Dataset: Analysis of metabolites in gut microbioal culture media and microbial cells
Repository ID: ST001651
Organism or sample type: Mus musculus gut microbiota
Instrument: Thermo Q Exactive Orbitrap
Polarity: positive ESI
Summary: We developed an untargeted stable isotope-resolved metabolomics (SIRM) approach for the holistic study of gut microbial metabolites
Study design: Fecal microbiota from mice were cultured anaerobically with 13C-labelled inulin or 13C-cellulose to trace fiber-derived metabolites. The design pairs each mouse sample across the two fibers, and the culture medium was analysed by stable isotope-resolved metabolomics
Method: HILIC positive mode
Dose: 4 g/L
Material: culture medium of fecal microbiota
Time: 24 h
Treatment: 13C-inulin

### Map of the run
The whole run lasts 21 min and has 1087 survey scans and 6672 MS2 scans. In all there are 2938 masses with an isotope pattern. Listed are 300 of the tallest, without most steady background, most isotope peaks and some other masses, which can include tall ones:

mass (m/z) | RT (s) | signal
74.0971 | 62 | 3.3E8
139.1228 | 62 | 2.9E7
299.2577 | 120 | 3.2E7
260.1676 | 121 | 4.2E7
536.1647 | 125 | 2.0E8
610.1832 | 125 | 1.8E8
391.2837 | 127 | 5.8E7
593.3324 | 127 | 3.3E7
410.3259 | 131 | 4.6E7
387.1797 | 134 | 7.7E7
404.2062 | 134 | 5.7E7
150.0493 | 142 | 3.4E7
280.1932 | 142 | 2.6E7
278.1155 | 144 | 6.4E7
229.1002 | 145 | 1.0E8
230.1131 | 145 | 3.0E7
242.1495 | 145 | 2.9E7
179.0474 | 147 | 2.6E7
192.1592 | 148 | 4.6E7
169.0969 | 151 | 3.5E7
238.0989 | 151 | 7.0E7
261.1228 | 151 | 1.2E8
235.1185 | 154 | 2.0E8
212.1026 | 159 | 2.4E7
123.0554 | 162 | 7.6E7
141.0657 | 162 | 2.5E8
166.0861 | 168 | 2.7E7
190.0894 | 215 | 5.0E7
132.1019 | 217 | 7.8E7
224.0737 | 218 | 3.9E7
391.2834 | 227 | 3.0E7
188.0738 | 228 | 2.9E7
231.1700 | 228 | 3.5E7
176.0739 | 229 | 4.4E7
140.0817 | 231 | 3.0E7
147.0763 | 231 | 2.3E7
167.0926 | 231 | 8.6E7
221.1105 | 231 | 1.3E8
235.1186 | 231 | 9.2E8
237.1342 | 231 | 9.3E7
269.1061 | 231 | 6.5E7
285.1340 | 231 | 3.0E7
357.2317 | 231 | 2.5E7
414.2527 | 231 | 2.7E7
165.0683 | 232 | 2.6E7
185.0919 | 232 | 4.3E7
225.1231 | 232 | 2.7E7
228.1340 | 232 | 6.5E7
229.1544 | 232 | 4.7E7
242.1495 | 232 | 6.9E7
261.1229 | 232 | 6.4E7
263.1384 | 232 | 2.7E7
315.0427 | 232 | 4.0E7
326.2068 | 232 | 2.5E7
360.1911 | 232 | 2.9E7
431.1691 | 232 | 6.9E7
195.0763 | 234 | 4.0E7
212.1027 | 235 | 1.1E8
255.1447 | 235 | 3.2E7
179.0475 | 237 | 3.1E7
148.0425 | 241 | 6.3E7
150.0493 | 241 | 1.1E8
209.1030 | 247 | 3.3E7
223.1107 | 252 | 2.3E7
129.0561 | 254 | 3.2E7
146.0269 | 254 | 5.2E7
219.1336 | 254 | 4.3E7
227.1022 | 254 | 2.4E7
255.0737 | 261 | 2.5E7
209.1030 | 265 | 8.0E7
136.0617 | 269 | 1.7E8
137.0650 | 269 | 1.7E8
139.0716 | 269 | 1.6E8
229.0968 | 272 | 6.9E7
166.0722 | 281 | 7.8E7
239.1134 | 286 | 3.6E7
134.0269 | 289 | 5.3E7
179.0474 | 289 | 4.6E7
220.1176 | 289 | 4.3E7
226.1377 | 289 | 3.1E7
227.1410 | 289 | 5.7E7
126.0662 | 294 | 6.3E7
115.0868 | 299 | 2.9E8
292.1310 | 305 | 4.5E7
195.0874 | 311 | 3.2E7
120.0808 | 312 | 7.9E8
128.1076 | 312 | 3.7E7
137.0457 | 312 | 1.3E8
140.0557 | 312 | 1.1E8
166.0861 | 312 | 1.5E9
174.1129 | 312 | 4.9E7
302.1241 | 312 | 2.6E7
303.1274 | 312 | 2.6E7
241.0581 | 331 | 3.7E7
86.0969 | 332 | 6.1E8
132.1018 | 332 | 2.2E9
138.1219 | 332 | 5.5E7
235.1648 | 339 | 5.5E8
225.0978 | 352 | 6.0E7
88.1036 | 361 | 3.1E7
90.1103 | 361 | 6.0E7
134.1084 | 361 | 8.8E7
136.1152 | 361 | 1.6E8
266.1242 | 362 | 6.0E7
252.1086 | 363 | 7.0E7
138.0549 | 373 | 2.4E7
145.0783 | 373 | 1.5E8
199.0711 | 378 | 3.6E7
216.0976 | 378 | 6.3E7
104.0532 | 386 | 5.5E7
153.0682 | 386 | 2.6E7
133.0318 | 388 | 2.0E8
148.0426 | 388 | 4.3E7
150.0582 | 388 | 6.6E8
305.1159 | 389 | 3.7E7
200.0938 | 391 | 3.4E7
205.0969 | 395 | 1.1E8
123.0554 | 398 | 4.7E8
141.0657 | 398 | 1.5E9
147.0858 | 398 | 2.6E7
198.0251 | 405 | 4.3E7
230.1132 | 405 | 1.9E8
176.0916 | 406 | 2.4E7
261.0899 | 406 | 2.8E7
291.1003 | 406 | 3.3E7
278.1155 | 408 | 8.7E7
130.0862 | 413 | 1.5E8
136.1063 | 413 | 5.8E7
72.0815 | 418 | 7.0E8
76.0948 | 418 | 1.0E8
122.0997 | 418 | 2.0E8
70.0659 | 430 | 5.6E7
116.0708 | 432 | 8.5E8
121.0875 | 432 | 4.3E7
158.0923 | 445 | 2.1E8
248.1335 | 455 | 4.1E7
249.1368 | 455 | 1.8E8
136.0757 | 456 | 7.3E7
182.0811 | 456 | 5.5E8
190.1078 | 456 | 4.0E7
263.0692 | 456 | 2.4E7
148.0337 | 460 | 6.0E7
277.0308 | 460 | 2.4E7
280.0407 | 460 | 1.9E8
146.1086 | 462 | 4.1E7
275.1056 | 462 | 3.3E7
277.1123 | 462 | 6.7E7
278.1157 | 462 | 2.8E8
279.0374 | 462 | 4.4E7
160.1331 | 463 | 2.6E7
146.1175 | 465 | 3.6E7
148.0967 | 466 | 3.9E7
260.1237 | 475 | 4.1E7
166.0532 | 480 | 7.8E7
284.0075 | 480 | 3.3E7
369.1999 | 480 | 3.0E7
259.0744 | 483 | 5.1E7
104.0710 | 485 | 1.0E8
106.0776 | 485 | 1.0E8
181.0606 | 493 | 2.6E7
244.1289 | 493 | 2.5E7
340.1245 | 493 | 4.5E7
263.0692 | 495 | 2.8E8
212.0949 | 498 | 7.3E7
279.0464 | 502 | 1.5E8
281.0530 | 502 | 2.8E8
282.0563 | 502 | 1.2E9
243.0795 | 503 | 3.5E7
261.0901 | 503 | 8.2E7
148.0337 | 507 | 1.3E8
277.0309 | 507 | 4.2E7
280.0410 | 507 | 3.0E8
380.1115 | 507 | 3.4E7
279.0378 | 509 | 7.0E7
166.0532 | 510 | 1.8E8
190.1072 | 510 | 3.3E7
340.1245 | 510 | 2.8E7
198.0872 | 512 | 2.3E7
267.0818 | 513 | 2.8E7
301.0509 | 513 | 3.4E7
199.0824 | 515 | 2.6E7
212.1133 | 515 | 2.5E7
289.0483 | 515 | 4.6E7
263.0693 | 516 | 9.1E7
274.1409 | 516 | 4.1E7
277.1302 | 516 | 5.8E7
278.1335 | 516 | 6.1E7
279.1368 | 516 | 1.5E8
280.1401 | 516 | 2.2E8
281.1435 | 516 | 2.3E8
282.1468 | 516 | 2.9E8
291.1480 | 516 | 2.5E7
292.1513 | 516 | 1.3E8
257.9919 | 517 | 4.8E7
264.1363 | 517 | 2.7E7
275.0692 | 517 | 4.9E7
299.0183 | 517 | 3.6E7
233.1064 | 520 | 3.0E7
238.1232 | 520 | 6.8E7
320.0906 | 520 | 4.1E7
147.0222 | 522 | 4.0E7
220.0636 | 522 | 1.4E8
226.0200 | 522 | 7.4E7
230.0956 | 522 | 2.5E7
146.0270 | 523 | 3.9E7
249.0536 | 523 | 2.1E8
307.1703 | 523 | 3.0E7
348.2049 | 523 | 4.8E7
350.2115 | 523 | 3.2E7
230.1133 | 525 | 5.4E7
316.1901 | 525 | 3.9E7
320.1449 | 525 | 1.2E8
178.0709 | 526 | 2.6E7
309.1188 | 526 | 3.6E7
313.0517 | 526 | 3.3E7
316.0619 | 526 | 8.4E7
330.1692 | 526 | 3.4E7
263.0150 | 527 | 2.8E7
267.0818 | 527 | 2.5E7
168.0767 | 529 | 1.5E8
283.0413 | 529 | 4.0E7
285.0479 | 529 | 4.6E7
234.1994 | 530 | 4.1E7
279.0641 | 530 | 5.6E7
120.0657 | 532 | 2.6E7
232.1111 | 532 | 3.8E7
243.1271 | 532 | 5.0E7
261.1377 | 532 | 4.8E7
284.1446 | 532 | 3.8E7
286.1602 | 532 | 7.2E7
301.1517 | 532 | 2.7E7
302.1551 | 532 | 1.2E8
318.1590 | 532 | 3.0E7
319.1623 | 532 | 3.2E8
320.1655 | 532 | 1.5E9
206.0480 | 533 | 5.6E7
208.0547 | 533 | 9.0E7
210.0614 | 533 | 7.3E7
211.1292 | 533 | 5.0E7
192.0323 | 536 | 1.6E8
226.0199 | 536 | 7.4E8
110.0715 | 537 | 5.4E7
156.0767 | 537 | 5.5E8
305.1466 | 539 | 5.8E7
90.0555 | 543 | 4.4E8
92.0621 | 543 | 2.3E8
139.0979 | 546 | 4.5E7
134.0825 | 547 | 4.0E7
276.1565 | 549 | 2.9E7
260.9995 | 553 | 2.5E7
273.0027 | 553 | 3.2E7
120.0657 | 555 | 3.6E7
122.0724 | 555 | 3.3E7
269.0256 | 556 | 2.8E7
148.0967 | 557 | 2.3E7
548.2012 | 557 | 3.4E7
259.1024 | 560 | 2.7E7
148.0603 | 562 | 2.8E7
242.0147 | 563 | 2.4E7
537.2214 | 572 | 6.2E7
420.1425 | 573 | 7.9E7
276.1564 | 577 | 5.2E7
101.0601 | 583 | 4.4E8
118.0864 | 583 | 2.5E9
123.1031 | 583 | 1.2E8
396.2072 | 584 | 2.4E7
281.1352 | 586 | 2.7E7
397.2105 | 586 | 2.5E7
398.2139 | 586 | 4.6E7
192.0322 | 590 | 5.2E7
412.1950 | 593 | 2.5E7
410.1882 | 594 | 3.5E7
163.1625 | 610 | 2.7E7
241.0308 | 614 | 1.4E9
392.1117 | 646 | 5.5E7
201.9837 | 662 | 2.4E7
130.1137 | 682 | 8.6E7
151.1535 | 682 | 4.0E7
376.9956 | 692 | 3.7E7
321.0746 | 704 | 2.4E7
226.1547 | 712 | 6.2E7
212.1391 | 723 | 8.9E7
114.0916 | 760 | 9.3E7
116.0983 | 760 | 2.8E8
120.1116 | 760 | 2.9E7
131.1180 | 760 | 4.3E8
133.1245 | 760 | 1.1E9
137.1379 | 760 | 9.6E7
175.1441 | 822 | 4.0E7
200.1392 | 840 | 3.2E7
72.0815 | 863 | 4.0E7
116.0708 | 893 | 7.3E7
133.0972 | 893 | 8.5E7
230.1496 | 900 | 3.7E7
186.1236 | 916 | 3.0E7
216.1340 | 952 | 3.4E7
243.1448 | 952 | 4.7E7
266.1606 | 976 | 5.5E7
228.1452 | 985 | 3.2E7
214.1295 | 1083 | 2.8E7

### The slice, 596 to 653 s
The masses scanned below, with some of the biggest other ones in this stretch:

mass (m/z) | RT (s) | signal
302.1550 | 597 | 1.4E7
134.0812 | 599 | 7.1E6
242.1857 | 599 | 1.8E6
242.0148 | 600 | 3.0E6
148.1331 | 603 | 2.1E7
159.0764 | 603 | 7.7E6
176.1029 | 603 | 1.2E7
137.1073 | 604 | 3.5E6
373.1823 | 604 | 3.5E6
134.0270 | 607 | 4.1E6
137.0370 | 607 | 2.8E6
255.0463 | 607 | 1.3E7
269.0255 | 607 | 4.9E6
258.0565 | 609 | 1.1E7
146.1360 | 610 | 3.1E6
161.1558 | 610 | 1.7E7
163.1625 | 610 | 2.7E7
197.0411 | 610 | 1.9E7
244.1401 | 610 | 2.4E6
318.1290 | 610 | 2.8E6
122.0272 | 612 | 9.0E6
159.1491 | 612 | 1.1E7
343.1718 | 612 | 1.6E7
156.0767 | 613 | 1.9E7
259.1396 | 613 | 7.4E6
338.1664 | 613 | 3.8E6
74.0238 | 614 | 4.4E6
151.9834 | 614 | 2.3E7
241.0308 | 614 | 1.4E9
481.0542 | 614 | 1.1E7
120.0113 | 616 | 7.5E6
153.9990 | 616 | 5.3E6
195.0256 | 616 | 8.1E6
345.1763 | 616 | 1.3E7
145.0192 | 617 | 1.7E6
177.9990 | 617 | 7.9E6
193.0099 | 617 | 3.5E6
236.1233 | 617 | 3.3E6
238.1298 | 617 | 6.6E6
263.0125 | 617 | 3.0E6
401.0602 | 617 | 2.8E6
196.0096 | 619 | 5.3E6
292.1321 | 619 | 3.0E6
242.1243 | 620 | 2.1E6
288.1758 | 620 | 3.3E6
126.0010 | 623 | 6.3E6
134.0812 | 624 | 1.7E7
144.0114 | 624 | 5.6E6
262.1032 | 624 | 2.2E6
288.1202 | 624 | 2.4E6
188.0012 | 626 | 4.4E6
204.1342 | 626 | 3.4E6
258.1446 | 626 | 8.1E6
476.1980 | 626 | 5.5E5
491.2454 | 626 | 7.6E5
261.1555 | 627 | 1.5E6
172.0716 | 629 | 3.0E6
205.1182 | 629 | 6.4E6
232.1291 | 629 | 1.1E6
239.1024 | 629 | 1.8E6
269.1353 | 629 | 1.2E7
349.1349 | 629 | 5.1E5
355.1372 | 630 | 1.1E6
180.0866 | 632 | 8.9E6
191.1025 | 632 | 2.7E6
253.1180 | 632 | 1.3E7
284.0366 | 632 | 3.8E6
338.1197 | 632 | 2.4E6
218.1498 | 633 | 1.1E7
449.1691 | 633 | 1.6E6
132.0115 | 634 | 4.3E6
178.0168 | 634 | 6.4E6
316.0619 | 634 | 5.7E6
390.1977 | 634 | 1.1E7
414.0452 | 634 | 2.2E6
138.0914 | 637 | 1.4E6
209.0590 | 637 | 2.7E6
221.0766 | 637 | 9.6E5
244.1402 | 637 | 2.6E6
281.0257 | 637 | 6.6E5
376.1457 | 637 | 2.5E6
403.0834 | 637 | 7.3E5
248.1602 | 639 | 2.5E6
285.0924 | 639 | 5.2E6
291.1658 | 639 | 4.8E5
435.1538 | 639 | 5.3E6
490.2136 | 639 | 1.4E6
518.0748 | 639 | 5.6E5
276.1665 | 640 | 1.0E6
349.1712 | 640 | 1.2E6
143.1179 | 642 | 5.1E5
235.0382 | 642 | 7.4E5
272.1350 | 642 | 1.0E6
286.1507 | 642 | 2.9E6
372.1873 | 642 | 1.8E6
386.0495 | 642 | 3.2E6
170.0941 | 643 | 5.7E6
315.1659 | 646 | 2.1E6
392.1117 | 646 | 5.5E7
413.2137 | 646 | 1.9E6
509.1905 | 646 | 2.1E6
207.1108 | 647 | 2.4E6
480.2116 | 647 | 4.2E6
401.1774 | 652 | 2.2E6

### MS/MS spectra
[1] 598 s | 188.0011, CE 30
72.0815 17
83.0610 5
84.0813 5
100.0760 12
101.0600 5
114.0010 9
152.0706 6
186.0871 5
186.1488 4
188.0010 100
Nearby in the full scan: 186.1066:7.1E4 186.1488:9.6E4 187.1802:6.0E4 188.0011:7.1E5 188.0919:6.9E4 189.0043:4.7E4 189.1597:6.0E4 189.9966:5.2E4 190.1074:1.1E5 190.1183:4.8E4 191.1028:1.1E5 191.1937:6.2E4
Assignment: Best ion formula, uncertain: C6H6NO4S+. A better scan would help confirm this.

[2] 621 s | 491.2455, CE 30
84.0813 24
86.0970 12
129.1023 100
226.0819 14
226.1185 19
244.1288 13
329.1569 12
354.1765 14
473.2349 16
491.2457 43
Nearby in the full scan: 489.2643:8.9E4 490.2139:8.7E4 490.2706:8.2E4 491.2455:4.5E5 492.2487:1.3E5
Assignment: Best ion formula, uncertain: C19H35N6O9+. Confidence 0.58.
Assigned peaks:
491.2457 C19H35N6O9+ precursor
473.2349 C19H33N6O8+ loss of H2O
244.1288 C10H18N3O4+
226.1185 C10H16N3O3+
226.0819 C9H12N3O4+
129.1023 C6H13N2O+
86.0970 C5H12N+
84.0813 C5H10N+

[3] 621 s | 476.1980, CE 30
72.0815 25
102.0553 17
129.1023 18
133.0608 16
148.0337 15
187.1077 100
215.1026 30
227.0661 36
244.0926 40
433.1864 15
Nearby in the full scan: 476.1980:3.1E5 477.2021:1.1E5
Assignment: Likely formula C18H29N5O10 ([M+H]+, ion C18H30N5O10+). Confidence 0.94. Likely class: Polypeptides.
Assigned peaks:
244.0926 C9H14N3O5+
227.0661 C9H11N2O5+
215.1026 C9H15N2O4+
187.1077 C8H15N2O3+
133.0608 C4H9N2O3+
129.1023 C6H13N2O+
102.0553 C4H8NO2+
72.0815 C4H10N+
Ranked candidates for C18H29N5O10 [M+H]+:
CC(C)C(NC(=O)C(N)CC(=O)O)C(=O)NC(CCC(=O)O)C(=O)NC(CC(N)=O)C(=O)O (in silico) (20%)
none of these (80%)

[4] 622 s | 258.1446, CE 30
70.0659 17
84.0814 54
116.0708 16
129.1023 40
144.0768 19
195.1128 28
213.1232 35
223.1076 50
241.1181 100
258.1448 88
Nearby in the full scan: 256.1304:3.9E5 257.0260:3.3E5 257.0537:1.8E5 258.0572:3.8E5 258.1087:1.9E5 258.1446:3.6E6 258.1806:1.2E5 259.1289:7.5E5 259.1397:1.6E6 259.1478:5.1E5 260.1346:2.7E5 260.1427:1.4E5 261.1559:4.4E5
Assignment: Best ion formula, uncertain: C11H20N3O4+. A better scan would help confirm this. Confidence 0.90.
Assigned peaks:
258.1448 C11H20N3O4+ precursor
241.1181 C11H17N2O4+ loss of NH3
223.1076 C11H15N2O3+ loss of H2O + NH3
213.1232 C10H17N2O3+ loss of CH3NO
195.1128 C10H15N2O2+ loss of CH5NO2
144.0768 C5H10N3O2+
129.1023 C6H13N2O+
116.0708 C5H10NO2+
84.0814 C5H10N+
70.0659 C4H8N+

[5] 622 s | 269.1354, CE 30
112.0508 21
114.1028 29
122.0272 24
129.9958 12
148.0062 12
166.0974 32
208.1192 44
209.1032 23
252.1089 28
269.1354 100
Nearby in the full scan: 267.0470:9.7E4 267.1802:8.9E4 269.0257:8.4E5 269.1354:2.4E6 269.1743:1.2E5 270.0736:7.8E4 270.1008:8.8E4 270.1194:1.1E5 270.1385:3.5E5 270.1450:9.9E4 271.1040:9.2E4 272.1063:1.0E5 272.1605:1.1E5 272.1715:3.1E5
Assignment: Likely formula C10H16N6O3 ([M+H]+, ion C10H17N6O3+). Confidence 0.81.
Assigned peaks:
269.1354 C10H17N6O3+ precursor
252.1089 C10H14N5O3+ loss of NH3
209.1032 C9H13N4O2+ loss of CH4N2O
208.1192 C9H14N5O+ loss of CH3NO2
166.0974 C8H12N3O+
114.1028 C5H12N3+
112.0508 C4H6N3O+

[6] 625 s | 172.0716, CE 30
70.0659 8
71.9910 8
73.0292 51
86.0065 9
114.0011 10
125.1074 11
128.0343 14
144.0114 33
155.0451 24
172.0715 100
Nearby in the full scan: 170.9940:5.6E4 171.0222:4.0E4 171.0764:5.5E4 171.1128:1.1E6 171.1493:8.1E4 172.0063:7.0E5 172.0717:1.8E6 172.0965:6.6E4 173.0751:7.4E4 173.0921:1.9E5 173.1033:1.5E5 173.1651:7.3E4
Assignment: Ion formula C6H10N3O3+; adduct and structure open. Confidence 0.97.
Assigned peaks:
172.0715 C6H10N3O3+ precursor
155.0451 C6H7N2O3+ loss of NH3
128.0343 C5H6NO3+ loss of CH4N2
73.0292 C3H5O2+ loss of C3H5N3O
70.0659 C4H8N+

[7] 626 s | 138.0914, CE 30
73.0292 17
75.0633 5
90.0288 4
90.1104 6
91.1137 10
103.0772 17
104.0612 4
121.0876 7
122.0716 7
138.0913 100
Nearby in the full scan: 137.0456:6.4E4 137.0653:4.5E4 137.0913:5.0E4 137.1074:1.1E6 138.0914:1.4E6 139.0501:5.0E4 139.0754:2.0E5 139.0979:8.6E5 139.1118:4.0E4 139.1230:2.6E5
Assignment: Best ion formula, uncertain: C8H12NO+.

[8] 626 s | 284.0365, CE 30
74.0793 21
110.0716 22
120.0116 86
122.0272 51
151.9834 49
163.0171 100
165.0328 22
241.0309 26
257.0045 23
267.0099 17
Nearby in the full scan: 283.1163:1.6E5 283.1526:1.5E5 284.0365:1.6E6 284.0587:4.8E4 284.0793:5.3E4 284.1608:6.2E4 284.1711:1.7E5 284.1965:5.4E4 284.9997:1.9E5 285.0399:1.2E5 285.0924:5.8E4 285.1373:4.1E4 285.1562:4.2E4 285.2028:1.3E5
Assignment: [M+H]+ of C7H13N3O5S2; a weak lead is NC(=O)NC(CSSCC(N)C(=O)O)C(=O)O or something close to it. Confidence 0.50. Likely class: Carboxylic acids and derivatives.
Assigned peaks:
267.0099 C7H11N2O5S2+ loss of NH3
241.0309 C6H13N2O4S2+ loss of HNCO
165.0328 C4H9N2O3S+
163.0171 C4H7N2O3S+
151.9834 C3H6NO2S2+
122.0272 C3H8NO2S+
120.0116 C3H6NO2S+
110.0716 C5H8N3+
Ranked candidates for C7H13N3O5S2 [M+H]+:
NC(=O)NC(CSSCC(N)C(=O)O)C(=O)O (26%)
none of these (74%)

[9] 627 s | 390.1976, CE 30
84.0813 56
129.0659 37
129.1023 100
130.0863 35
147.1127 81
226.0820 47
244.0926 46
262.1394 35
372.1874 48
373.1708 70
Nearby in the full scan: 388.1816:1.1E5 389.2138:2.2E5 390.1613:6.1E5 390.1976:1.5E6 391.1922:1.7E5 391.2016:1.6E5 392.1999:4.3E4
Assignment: [M+H]+ of C15H27N5O7; a weak lead is Gln-Asp-Lys, NCCCCC(NC(=O)C(CC(=O)O)NC(=O)C(N)CCC(N)=O)C(=O)O or something close to it. Confidence 0.52.
Assigned peaks:
373.1708 C15H25N4O7+ loss of NH3
372.1874 C15H26N5O6+ loss of H2O
262.1394 C10H20N3O5+
244.0926 C9H14N3O5+
226.0820 C9H12N3O4+
147.1127 C6H15N2O2+
130.0863 C6H12NO2+
129.1023 C6H13N2O+
129.0659 C5H9N2O2+
84.0813 C5H10N+
Ranked candidates for C15H27N5O7 [M+H]+:
Gln-Asp-Lys, NCCCCC(NC(=O)C(CC(=O)O)NC(=O)C(N)CCC(N)=O)C(=O)O (26%)
none of these (74%)

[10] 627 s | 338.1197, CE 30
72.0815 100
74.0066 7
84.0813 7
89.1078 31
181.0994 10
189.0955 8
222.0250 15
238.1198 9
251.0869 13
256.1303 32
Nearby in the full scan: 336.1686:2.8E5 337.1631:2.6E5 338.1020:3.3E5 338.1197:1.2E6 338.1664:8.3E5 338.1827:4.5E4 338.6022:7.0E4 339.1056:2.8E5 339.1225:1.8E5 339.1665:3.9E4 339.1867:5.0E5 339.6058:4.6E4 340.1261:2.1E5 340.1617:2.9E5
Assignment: By mass alone: 89.1078 C4H13N2+, 84.0813 C5H10N+, 72.0815 C4H10N+. Ranked ion formulas (unconfirmed): C12H24N3O4S2+, score 0.15. The spectrum may be mixed.

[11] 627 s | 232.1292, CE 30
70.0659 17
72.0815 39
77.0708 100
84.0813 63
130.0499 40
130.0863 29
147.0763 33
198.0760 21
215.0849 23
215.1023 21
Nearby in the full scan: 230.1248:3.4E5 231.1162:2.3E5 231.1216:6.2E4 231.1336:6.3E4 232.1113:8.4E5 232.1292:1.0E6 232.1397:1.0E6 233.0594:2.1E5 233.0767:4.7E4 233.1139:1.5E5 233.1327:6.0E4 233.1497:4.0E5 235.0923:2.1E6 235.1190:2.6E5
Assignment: Likely formula C9H17N3O4 ([M+H]+, ion C9H18N3O4+). Confidence 0.96. Likely class: Carboxylic acids and derivatives.
Assigned peaks:
215.1023 C9H15N2O4+ loss of NH3
147.0763 C5H11N2O3+ loss of C4H7NO
130.0863 C6H12NO2+
130.0499 C5H8NO3+
84.0813 C5H10N+
77.0708 C2H9N2O+
72.0815 C4H10N+
70.0659 C4H8N+
Ranked candidates for C9H17N3O4 [M+H]+:
5-amino-2-(4-aminobutanoylamino)-5-oxopentanoic acid, NCCCC(=O)NC(CCC(N)=O)C(=O)O (in silico) (12%)
none of these (88%)

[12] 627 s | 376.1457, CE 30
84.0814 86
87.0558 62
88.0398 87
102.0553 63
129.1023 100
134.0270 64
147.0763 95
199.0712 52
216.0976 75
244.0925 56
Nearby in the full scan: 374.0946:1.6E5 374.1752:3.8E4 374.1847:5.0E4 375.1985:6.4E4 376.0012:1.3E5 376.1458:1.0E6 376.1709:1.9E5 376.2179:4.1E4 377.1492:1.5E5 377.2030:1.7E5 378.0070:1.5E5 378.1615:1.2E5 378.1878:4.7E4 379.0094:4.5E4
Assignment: [M+H]+ of C13H21N5O8; a weak lead is Asp-Asn-Gln, NC(=O)CCC(NC(=O)C(CC(N)=O)NC(=O)C(N)CC(=O)O)C(=O)O or something close to it. A better scan would help confirm this. Confidence 0.51.
Assigned peaks:
244.0925 C9H14N3O5+
216.0976 C8H14N3O4+
199.0712 C8H11N2O4+
147.0763 C5H11N2O3+
129.1023 C6H13N2O+
102.0553 C4H8NO2+
88.0398 C3H6NO2+
87.0558 C3H7N2O+
84.0814 C5H10N+
Ranked candidates for C13H21N5O8 [M+H]+:
Asp-Asn-Gln, NC(=O)CCC(NC(=O)C(CC(N)=O)NC(=O)C(N)CC(=O)O)C(=O)O (28%)
none of these (72%)

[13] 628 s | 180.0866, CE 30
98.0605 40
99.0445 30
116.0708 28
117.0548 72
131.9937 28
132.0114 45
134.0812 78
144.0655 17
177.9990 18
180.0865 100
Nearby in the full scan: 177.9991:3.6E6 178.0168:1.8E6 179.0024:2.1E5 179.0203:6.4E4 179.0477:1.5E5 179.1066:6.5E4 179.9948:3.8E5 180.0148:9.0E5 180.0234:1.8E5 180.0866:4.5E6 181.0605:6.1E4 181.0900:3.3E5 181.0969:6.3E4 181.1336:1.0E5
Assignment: Likely formula C6H13NO5 ([M+H]+, ion C6H14NO5+). Confidence 1.00.
Assigned peaks:
180.0865 C6H14NO5+ precursor
144.0655 C6H10NO3+ loss of 2 H2O
134.0812 C5H12NO3+ loss of CH2O2
117.0548 C5H9O3+ loss of CH5NO2
116.0708 C5H10NO2+ loss of CH2O2 + H2O
99.0445 C5H7O2+
98.0605 C5H8NO+

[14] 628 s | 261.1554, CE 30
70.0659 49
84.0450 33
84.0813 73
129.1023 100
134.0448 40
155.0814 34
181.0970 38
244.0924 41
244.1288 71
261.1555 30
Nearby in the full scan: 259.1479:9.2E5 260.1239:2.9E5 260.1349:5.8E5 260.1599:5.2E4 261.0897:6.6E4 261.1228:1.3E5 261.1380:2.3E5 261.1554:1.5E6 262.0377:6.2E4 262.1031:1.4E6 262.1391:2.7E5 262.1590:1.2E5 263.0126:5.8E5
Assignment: Best ion formula, uncertain: C10H21N4O4+. Confidence 0.62.
Assigned peaks:
244.1288 C10H18N3O4+ loss of NH3
181.0970 C9H13N2O2+
155.0814 C7H11N2O2+
134.0448 C4H8NO4+
129.1023 C6H13N2O+
84.0813 C5H10N+
84.0450 C4H6NO+
70.0659 C4H8N+
Ranked candidates for C10H20N4O4 [M+H]+:
NCCCC(N)C(=O)OC(=O)C(N)CCC(N)=O (7%)
CCCN(CC(=O)NC(CCCN)C(=O)O)N=O (in silico) (3%)
none of these (90%)

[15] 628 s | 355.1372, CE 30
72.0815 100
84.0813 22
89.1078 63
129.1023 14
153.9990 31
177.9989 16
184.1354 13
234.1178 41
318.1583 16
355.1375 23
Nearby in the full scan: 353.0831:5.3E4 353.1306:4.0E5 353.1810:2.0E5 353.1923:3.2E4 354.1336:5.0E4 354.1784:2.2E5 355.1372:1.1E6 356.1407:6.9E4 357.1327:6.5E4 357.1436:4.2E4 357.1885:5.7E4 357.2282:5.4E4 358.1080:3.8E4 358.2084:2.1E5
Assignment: By mass alone: 89.1078 C4H13N2+, 84.0813 C5H10N+, 72.0815 C4H10N+. Commonly read as 84.0813 (lysine or pipecolate immonium), though other structures fit.

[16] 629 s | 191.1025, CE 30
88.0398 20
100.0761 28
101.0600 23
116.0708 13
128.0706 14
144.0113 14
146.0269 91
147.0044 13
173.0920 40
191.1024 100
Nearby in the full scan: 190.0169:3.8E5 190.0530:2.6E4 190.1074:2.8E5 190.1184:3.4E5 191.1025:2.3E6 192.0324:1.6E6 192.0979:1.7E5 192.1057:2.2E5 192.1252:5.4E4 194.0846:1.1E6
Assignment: Likely formula C7H14N2O4 ([M+H]+, ion C7H15N2O4+). Confidence 0.83. Likely class: Carboxylic acids and derivatives.
Assigned peaks:
191.1024 C7H15N2O4+ precursor
173.0920 C7H13N2O3+ loss of H2O
128.0706 C6H10NO2+ loss of CH5NO2
116.0708 C5H10NO2+ loss of C2H5NO2
101.0600 C5H9O2+ loss of C2H6N2O2
100.0761 C5H10NO+ loss of C2H5NO3
88.0398 C3H6NO2+

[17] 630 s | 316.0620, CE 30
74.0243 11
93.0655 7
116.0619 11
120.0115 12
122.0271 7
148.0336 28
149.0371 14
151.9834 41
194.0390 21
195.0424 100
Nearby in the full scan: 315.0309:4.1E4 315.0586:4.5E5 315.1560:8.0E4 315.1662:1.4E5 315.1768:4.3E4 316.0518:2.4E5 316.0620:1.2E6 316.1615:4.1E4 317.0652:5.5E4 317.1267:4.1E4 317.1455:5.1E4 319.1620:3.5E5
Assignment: By mass alone: 74.0243 C2H4NO2+.

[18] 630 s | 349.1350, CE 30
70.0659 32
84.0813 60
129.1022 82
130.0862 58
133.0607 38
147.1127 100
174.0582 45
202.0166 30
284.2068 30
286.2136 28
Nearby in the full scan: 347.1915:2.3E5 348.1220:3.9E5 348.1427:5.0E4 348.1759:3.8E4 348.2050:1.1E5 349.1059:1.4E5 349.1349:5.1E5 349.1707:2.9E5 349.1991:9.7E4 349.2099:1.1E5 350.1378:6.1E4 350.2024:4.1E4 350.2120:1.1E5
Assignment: Ranked ion formulas (unconfirmed): C12H21N4O8+, score 0.73. Top candidate: [M+H]+ of C12H20N4O8. Assuming C12H21N4O8+: fragments: 147.1127 C6H15N2O2+, 133.0607 C4H9N2O3+, 130.0862 C6H12NO2+, 129.1022 C6H13N2O+, 84.0813 C5H10N+, 70.0659 C4H8N+. The spectrum may be mixed.

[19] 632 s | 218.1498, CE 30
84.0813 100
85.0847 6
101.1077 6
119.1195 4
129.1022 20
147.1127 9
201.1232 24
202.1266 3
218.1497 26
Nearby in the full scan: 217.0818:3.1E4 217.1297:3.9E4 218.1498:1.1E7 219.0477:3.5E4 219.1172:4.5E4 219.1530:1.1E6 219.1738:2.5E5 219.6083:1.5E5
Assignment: Ion formula C9H20N3O3+; adduct and structure open. Confidence 1.00. Likely class: Carboxylic acids and derivatives.
Assigned peaks:
218.1497 C9H20N3O3+ precursor
201.1232 C9H17N2O3+ loss of NH3
147.1127 C6H15N2O2+ loss of C3H5NO
129.1022 C6H13N2O+ loss of C3H7NO2
101.1077 C5H13N2+
84.0813 C5H10N+

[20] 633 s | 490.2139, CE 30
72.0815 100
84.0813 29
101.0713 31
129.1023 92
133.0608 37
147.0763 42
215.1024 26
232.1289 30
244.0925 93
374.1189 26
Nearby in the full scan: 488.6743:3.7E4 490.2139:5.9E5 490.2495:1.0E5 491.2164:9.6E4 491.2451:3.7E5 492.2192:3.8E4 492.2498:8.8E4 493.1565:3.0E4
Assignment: Likely formula C19H31N5O10 ([M+H]+, ion C19H32N5O10+). Confidence 0.99. Likely class: Polypeptides.
Assigned peaks:
374.1189 C14H20N3O9+
244.0925 C9H14N3O5+
232.1289 C9H18N3O4+
215.1024 C9H15N2O4+
147.0763 C5H11N2O3+
133.0608 C4H9N2O3+
129.1023 C6H13N2O+
101.0713 C4H9N2O+
84.0813 C5H10N+
72.0815 C4H10N+
Ranked candidates for C19H31N5O10 [M+H]+:
CC(C)C(N)C(=O)NC(CC(=O)O)C(=O)NC(CCC(N)=O)C(=O)NC(CCC(=O)O)C(=O)O (in silico) (13%)
none of these (87%)

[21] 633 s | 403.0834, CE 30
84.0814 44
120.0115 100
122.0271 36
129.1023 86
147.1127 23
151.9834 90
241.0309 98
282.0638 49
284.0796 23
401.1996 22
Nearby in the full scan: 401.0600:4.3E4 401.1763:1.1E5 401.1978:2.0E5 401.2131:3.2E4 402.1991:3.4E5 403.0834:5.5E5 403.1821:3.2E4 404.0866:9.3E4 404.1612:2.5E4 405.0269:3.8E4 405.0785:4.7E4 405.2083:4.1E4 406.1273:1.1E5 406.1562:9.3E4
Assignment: Likely formula C12H22N2O9S2 ([M+H]+, ion C12H23N2O9S2+). Confidence 0.95.
Assigned peaks:
284.0796 C9H18NO7S+
282.0638 C9H16NO7S+
147.1127 C6H15N2O2+
129.1023 C6H13N2O+
122.0271 C3H8NO2S+
120.0115 C3H6NO2S+
84.0814 C5H10N+
Ranked candidates for C12H22N2O9S2 [M+H]+:
NC(CSSCC(NC(=O)C(O)CC(O)C(O)CO)C(=O)O)C(=O)O (in silico) (11%)
none of these (89%)

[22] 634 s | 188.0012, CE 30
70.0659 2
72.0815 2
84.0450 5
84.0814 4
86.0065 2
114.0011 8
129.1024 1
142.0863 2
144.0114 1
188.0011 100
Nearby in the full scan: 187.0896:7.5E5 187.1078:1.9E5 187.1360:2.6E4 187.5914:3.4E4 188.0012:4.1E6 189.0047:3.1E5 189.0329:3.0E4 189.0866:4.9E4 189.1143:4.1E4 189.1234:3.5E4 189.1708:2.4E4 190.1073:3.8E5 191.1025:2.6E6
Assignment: Best ion formula, uncertain: C6H6NO4S+. Confidence 0.65.
Assigned peaks:
188.0011 C6H6NO4S+ precursor
144.0114 C5H6NO2S+ loss of CO2
114.0011 C4H4NOS+ loss of C2H2O3
86.0065 C3H4NS+
84.0450 C4H6NO+

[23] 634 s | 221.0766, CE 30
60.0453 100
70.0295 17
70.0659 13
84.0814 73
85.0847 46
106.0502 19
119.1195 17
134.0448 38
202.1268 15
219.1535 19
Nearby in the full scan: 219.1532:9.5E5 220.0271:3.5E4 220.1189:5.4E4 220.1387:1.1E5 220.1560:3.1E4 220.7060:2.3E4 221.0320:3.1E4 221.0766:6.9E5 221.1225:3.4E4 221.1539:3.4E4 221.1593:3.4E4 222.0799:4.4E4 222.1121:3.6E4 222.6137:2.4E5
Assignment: Likely formula C7H12N2O6 ([M+H]+, ion C7H13N2O6+). Confidence 0.99. Likely class: Carboxylic acids and derivatives.
Assigned peaks:
134.0448 C4H8NO4+ loss of C3H5NO2
106.0502 C3H8NO3+
84.0814 C5H10N+
70.0659 C4H8N+
70.0295 C3H4NO+
60.0453 C2H6NO+
Ranked candidates for C7H12N2O6 [M+H]+:
H-ser-asp-oh, NC(CO)C(=O)NC(CC(=O)O)C(=O)O (26%)
none of these (74%)

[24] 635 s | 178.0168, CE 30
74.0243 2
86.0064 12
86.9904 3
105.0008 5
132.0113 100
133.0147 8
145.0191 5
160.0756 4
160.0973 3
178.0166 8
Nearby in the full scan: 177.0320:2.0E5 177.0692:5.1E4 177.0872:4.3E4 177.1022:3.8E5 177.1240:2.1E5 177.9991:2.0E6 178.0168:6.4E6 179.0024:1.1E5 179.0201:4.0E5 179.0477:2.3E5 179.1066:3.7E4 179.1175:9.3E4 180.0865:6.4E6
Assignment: Likely Tidiacic, O=C(O)C1CSC(C(=O)O)N1 (C5H7NO4S, [M+H]+). Confidence 0.74. Likely class: Carboxylic acids and derivatives.
Assigned peaks:
178.0166 C5H8NO4S+ precursor
132.0113 C4H6NO2S+ loss of CH2O2
105.0008 C3H5O2S+ loss of C2H3NO2
86.0064 C3H4NS+ loss of C2H4O4
Ranked candidates for C5H7NO4S [M+H]+:
Tidiacic, O=C(O)C1CSC(C(=O)O)N1 (74%)
none of these (26%)

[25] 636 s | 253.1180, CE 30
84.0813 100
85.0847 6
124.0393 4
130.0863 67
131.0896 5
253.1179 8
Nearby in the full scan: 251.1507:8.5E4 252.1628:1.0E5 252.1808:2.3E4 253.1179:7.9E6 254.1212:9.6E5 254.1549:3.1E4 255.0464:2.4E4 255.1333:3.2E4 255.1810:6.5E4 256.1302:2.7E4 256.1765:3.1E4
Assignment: Ion formula C12H17N2O4+; adduct and structure open. Confidence 0.97. Likely class: Carboxylic acids and derivatives.
Assigned peaks:
253.1179 C12H17N2O4+ precursor
130.0863 C6H12NO2+
84.0813 C5H10N+
Ranked candidates for C12H16N2O4 [M+H]+:
NC(CCCC[n+]1cccc(C(=O)[O-])c1)C(=O)O (in silico) (17%)
NC(CCCCNC1=CC(=O)C(=O)C=C1)C(=O)O (in silico) (4%)
none of these (79%)

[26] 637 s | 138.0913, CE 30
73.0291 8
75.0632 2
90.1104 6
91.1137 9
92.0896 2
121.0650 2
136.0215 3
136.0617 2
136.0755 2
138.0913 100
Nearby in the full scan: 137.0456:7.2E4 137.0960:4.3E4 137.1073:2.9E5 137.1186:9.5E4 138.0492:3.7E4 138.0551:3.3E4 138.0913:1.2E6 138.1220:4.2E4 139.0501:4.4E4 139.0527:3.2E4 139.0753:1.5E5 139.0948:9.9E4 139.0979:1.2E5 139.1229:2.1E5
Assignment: Likely formula C8H11NO ([M+H]+, ion C8H12NO+).

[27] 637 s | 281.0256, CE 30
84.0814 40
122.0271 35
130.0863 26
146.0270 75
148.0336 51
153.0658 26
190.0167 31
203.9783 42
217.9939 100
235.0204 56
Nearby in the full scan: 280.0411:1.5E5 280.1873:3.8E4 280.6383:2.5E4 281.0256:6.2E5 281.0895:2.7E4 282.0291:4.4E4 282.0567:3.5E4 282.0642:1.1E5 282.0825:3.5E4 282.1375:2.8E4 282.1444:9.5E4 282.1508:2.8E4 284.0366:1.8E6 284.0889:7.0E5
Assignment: C8H13N2O5S2+ fits the precursor's mass; [M+H]+ of C8H12N2O5S2. Structure not assigned.
Assigned peaks:
235.0204 C7H11N2O3S2+ loss of CH2O2
217.9939 C7H8NO3S2+ loss of CH5NO2
203.9783 C6H6NO3S2+ loss of C2H7NO2
190.0167 C6H8NO4S+ loss of C2H5NOS
153.0658 C7H9N2O2+
146.0270 C5H8NO2S+
130.0863 C6H12NO2+
122.0271 C3H8NO2S+
84.0814 C5H10N+

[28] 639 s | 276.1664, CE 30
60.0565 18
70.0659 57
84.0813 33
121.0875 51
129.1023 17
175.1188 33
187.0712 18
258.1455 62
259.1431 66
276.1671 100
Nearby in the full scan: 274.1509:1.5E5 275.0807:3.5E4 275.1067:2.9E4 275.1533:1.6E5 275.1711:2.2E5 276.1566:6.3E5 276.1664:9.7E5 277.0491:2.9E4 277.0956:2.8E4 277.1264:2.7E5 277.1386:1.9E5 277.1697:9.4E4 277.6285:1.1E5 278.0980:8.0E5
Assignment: By mass alone: 70.0659 C4H8N+. Commonly read as 70.0659 (proline immonium), though other structures fit.

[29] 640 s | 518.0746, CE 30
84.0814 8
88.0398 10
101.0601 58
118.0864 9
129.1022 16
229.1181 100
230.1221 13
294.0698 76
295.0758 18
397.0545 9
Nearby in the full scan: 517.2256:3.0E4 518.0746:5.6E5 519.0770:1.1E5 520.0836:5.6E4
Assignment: By mass alone: 118.0864 C5H12NO2+, 101.0601 C5H9O2+, 88.0398 C3H6NO2+, 84.0814 C5H10N+.

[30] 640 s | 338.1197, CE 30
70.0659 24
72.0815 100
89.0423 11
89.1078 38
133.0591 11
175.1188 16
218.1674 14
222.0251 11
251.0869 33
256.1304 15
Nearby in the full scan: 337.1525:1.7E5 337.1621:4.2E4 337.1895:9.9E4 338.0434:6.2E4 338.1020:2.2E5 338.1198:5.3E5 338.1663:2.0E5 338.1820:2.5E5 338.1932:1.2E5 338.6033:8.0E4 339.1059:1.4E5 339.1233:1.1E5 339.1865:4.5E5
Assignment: By mass alone: 89.1078 C4H13N2+, 72.0815 C4H10N+, 70.0659 C4H8N+. Commonly read as 70.0659 (proline immonium), though other structures fit. The spectrum may be mixed.

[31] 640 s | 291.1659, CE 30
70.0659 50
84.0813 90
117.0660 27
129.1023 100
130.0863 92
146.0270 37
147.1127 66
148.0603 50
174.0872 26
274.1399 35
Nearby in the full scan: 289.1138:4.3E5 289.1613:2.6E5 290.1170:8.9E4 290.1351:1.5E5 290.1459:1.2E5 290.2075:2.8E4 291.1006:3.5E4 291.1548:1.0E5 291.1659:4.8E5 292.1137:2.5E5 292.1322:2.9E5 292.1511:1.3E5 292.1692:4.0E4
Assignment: Best ion formula, uncertain: C11H23N4O5+. Confidence 0.81.
Assigned peaks:
274.1399 C11H20N3O5+ loss of NH3
174.0872 C6H12N3O3+
148.0603 C5H10NO4+
147.1127 C6H15N2O2+
130.0863 C6H12NO2+
129.1023 C6H13N2O+
117.0660 C4H9N2O2+
84.0813 C5H10N+
70.0659 C4H8N+
Ranked candidates for C11H22N4O5 [M+H]+:
glycylseryllysine, NCCCCC(NC(=O)C(CO)NC(=O)CN)C(=O)O (14%)
Ser-Gly-Lys, NCCCCC(NC(=O)CNC(=O)C(N)CO)C(=O)O (4%)
none of these (82%)

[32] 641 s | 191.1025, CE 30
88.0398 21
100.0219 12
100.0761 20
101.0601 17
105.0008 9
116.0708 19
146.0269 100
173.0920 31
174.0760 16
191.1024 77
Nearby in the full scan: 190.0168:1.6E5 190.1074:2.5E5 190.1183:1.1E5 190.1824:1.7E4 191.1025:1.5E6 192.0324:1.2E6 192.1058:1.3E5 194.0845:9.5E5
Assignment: Likely formula C7H14N2O4 ([M+H]+, ion C7H15N2O4+). Confidence 0.83.
Assigned peaks:
191.1024 C7H15N2O4+ precursor
174.0760 C7H12NO4+ loss of NH3
173.0920 C7H13N2O3+ loss of H2O
116.0708 C5H10NO2+ loss of C2H5NO2
101.0601 C5H9O2+ loss of C2H6N2O2
100.0761 C5H10NO+ loss of C2H5NO3
88.0398 C3H6NO2+

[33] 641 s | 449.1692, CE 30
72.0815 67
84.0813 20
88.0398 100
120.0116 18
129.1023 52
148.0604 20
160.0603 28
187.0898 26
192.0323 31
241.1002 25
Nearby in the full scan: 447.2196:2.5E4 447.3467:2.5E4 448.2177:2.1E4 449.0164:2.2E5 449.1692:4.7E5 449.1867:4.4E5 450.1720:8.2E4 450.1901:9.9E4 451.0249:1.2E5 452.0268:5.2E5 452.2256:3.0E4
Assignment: By mass alone: 88.0398 C3H6NO2+, 84.0813 C5H10N+, 72.0815 C4H10N+. Commonly read as 84.0813 (lysine or pipecolate immonium), though other structures fit. Ranked ion formulas (unconfirmed): C17H29N4O8S+, score 0.10. The spectrum may be mixed.

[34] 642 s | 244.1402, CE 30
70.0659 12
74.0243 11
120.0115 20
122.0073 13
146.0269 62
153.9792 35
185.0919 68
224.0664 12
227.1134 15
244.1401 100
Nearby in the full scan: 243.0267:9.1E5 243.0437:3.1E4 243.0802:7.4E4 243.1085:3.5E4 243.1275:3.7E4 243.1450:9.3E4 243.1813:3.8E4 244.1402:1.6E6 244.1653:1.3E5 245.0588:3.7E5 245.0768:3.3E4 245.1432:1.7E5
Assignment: Ion formula C9H18N5O3+; adduct and structure open. A better scan would help confirm this.

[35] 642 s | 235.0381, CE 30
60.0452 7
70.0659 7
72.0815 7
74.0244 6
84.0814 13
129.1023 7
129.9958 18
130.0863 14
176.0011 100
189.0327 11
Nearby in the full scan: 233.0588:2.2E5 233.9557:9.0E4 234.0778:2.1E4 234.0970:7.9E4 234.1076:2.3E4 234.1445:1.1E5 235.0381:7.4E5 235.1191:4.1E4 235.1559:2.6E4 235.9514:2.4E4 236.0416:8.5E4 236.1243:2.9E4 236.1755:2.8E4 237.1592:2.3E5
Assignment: Likely formula C7H10N2O5S ([M+H]+, ion C7H11N2O5S+). Confidence 0.95. Likely class: Carboxylic acids and derivatives.
Assigned peaks:
189.0327 C6H9N2O3S+ loss of CH2O2
176.0011 C5H6NO4S+ loss of C2H5NO
129.9958 C4H4NO2S+
84.0814 C5H10N+
74.0244 C2H4NO2+
72.0815 C4H10N+
70.0659 C4H8N+
60.0452 C2H6NO+

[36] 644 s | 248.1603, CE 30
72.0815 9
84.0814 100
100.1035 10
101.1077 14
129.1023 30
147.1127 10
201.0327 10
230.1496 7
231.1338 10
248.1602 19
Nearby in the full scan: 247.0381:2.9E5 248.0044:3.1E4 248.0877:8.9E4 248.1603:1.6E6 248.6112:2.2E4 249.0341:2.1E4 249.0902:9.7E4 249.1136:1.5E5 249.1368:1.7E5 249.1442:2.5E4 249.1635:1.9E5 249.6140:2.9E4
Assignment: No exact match. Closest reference: Lysyl-serine, NCCCCC(N)C(=O)NC(CO)C(=O)O ([M+H]+ 234.1448), shifted by +14.0157 (+CH2). So [M+H]+ of C10H21N3O4. The link is tentative.
Assigned peaks:
248.1602 C10H22N3O4+ precursor
231.1338 C10H19N2O4+ loss of NH3
230.1496 C10H20N3O3+ loss of H2O
147.1127 C6H15N2O2+
129.1023 C6H13N2O+
101.1077 C5H13N2+
84.0814 C5H10N+

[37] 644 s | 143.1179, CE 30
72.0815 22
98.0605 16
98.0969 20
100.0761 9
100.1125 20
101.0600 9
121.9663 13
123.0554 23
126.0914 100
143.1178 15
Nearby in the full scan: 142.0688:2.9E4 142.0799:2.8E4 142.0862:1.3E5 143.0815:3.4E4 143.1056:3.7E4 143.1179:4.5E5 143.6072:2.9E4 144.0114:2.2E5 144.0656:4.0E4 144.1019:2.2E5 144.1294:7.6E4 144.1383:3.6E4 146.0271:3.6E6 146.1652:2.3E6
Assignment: Ion formula C7H15N2O+; adduct and structure open. Confidence 1.00.
Assigned peaks:
143.1178 C7H15N2O+ precursor
126.0914 C7H12NO+ loss of NH3
100.1125 C6H14N+ loss of HNCO
100.0761 C5H10NO+ loss of C2H5N
98.0969 C6H12N+ loss of CH3NO
98.0605 C5H8NO+ loss of C2H7N
72.0815 C4H10N+ loss of C3H5NO

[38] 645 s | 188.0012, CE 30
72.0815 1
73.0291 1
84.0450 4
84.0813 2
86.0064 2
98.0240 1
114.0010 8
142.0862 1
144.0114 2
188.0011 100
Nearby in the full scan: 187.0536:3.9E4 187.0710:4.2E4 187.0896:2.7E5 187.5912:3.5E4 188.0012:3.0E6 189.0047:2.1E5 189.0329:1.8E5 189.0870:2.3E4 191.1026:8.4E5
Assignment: Best ion formula, uncertain: C6H6NO4S+. Confidence 0.65.
Assigned peaks:
188.0011 C6H6NO4S+ precursor
144.0114 C5H6NO2S+ loss of CO2
114.0010 C4H4NOS+ loss of C2H2O3
98.0240 C4H4NO2+ loss of C2H2O2S
86.0064 C3H4NS+
84.0450 C4H6NO+
73.0291 C3H5O2+

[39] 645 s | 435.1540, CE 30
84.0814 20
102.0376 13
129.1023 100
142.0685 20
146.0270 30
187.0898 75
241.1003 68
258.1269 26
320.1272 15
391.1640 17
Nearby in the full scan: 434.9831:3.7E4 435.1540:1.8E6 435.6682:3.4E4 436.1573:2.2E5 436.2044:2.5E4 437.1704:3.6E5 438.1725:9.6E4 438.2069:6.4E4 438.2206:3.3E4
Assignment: Mass differences fit CO2 to 391.1640. By mass alone: 84.0814 C5H10N+. Commonly read as 84.0814 (lysine or pipecolate immonium), though other structures fit. Ranked ion formulas (unconfirmed): C16H27N4O8S+, score 0.12.

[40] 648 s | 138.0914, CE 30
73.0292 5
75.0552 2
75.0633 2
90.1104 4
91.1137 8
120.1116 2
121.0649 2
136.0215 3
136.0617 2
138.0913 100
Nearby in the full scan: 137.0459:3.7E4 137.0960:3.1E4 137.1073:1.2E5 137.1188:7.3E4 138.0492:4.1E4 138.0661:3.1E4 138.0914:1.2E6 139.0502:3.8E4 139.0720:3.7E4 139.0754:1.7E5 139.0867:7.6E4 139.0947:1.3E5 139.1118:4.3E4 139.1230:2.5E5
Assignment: Likely formula C8H11NO ([M+H]+, ion C8H12NO+).

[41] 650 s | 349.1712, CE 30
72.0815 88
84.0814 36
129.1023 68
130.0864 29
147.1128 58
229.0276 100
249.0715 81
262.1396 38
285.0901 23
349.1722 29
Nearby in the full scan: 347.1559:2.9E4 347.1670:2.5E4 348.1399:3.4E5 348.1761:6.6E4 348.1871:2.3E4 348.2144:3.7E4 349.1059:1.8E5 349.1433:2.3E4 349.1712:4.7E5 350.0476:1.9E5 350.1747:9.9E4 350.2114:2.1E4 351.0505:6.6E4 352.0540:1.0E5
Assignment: Ion formula C13H25N4O7+; adduct and structure open. A better scan would help confirm this. Confidence 0.98.
Assigned peaks:
349.1722 C13H25N4O7+ precursor
262.1396 C10H20N3O5+ loss of C3H5NO2
249.0715 C8H13N2O7+
147.1128 C6H15N2O2+
130.0864 C6H12NO2+
129.1023 C6H13N2O+
84.0814 C5H10N+
72.0815 C4H10N+

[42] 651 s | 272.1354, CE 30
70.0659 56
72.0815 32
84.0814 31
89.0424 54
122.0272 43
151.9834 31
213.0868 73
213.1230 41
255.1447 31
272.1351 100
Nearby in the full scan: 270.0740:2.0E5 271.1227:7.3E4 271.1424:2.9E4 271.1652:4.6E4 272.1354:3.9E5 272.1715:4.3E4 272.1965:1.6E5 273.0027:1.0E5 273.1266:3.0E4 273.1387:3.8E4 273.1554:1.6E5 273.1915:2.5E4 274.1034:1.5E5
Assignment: Likely formula C10H17N5O4 ([M+H]+, ion C10H18N5O4+). Confidence 0.81. Likely class: Carboxylic acids and derivatives. A better scan would help confirm this.
Assigned peaks:
272.1351 C10H18N5O4+ precursor
213.0868 C9H13N2O4+ loss of CH5N3
84.0814 C5H10N+
72.0815 C4H10N+
70.0659 C4H8N+
Ranked candidates for C10H17N5O4 [M+H]+:
cyclo(L-arginyl-aspartyl), N=C(N)NCCCC1NC(=O)C(CC(=O)O)NC1=O (27%)
none of these (73%)

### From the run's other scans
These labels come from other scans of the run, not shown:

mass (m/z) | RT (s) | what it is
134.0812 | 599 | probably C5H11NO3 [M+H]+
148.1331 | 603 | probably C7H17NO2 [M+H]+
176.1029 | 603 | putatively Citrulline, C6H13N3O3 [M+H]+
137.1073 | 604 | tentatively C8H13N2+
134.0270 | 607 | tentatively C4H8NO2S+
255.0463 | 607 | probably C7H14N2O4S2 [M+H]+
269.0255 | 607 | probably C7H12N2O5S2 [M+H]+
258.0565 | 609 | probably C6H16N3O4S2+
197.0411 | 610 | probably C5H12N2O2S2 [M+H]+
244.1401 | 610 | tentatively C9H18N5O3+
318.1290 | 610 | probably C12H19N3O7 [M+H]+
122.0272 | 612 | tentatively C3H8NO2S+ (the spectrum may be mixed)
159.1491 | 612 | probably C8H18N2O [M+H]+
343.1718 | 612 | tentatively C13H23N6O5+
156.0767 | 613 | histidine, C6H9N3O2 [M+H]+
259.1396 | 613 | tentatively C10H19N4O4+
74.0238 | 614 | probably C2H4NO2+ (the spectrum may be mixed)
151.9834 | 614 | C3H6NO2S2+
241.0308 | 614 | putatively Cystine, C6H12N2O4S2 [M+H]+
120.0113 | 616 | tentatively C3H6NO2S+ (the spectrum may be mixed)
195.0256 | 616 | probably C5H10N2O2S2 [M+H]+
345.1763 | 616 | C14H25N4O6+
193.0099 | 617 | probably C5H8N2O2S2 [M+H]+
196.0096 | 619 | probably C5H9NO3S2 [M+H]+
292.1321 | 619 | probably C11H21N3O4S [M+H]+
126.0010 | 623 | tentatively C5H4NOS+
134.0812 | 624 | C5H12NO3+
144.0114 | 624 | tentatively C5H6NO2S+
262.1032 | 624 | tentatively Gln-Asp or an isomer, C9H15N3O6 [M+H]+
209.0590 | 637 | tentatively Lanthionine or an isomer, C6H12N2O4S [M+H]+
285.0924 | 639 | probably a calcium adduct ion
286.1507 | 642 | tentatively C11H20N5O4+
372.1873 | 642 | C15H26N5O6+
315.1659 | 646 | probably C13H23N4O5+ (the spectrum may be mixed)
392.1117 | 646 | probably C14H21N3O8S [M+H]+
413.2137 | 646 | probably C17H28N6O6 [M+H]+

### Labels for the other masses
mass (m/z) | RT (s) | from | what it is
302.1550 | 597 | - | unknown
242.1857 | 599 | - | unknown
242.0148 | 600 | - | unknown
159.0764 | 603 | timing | probably [M+H-NH3]+ of the molecule that gives 176.1029 (putatively Citrulline)
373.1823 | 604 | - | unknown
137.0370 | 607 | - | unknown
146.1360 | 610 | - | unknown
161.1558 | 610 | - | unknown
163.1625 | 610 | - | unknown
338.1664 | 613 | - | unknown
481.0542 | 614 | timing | probably [2M+H]+ of the molecule that gives 241.0308 (putatively Cystine)
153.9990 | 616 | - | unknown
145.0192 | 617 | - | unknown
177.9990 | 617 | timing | probably [M+H-NH3]+ of the molecule that gives 195.0256 (C5H10N2O2S2)
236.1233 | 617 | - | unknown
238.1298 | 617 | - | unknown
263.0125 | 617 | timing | probably [M+Na]+ of the molecule that gives 241.0308 (putatively Cystine)
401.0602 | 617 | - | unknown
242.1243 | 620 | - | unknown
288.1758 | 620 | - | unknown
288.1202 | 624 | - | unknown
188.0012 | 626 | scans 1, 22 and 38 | tentatively C6H6NO4S+
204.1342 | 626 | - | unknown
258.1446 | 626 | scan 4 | tentatively C11H20N3O4+
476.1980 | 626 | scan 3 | probably C18H29N5O10 [M+H]+
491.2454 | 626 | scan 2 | tentatively C19H35N6O9+
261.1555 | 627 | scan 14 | tentatively C10H21N4O4+
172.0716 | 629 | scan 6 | C6H10N3O3+
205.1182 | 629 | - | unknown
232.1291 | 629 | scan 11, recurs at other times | probably C9H17N3O4 [M+H]+ (perhaps background, or a peak's tail)
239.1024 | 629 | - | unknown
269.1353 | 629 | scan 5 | probably C10H16N6O3 [M+H]+
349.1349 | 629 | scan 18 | unknown
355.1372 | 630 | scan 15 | unknown
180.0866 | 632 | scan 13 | probably C6H13NO5 [M+H]+
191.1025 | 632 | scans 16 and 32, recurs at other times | probably C7H14N2O4 [M+H]+ (perhaps background, or a peak's tail)
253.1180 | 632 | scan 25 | C12H17N2O4+
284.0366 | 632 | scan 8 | tentatively NC(=O)NC(CSSCC(N)C(=O)O)C(=O)O or an isomer, C7H13N3O5S2 [M+H]+
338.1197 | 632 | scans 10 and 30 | unknown
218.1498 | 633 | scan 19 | C9H20N3O3+
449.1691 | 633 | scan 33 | unknown
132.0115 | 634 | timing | probably an in-source fragment of the molecule that gives 178.0168 (likely Tidiacic)
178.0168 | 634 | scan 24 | likely Tidiacic, C5H7NO4S [M+H]+
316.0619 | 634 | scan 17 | unknown
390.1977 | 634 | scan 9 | tentatively Gln-Asp-Lys or an isomer, C15H27N5O7 [M+H]+
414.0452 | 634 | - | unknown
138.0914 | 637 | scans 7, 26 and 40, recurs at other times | probably C8H11NO [M+H]+ (perhaps background, or a peak's tail)
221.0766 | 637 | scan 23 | probably C7H12N2O6 [M+H]+
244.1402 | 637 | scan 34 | probably C9H18N5O3+
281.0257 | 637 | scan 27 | probably C8H12N2O5S2 [M+H]+
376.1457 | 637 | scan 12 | tentatively Asp-Asn-Gln or an isomer, C13H21N5O8 [M+H]+
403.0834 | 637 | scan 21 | probably C12H22N2O9S2 [M+H]+
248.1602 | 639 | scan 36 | probably C10H21N3O4 [M+H]+
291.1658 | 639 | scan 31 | tentatively C11H23N4O5+
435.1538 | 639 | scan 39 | unknown
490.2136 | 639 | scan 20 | probably C19H31N5O10 [M+H]+
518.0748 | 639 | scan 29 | unknown
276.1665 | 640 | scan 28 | unknown
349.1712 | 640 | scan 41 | probably C13H25N4O7+
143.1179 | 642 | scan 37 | C7H15N2O+
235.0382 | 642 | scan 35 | probably C7H10N2O5S [M+H]+
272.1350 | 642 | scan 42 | probably C10H17N5O4 [M+H]+
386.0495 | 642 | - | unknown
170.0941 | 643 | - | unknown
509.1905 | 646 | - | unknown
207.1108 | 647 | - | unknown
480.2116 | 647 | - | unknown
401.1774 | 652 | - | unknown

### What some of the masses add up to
- At 603 s, 2 masses probably come from one molecule, putatively Citrulline (C6H13N3O3): 176.1029 [M+H]+ and 159.0764 [M+H-NH3]+.
- At 614 s, 3 masses probably come from one molecule, putatively Cystine (C6H12N2O4S2): 241.0308 [M+H]+, 263.0125 [M+Na]+ and 481.0542 [2M+H]+.
- At 616 s, 2 masses probably come from one molecule, C5H10N2O2S2: 195.0256 [M+H]+ and 177.9990 [M+H-NH3]+.
- At 634 s, 2 masses probably come from one molecule, likely Tidiacic (C5H7NO4S): 178.0168 [M+H]+ and 132.0115 fragment.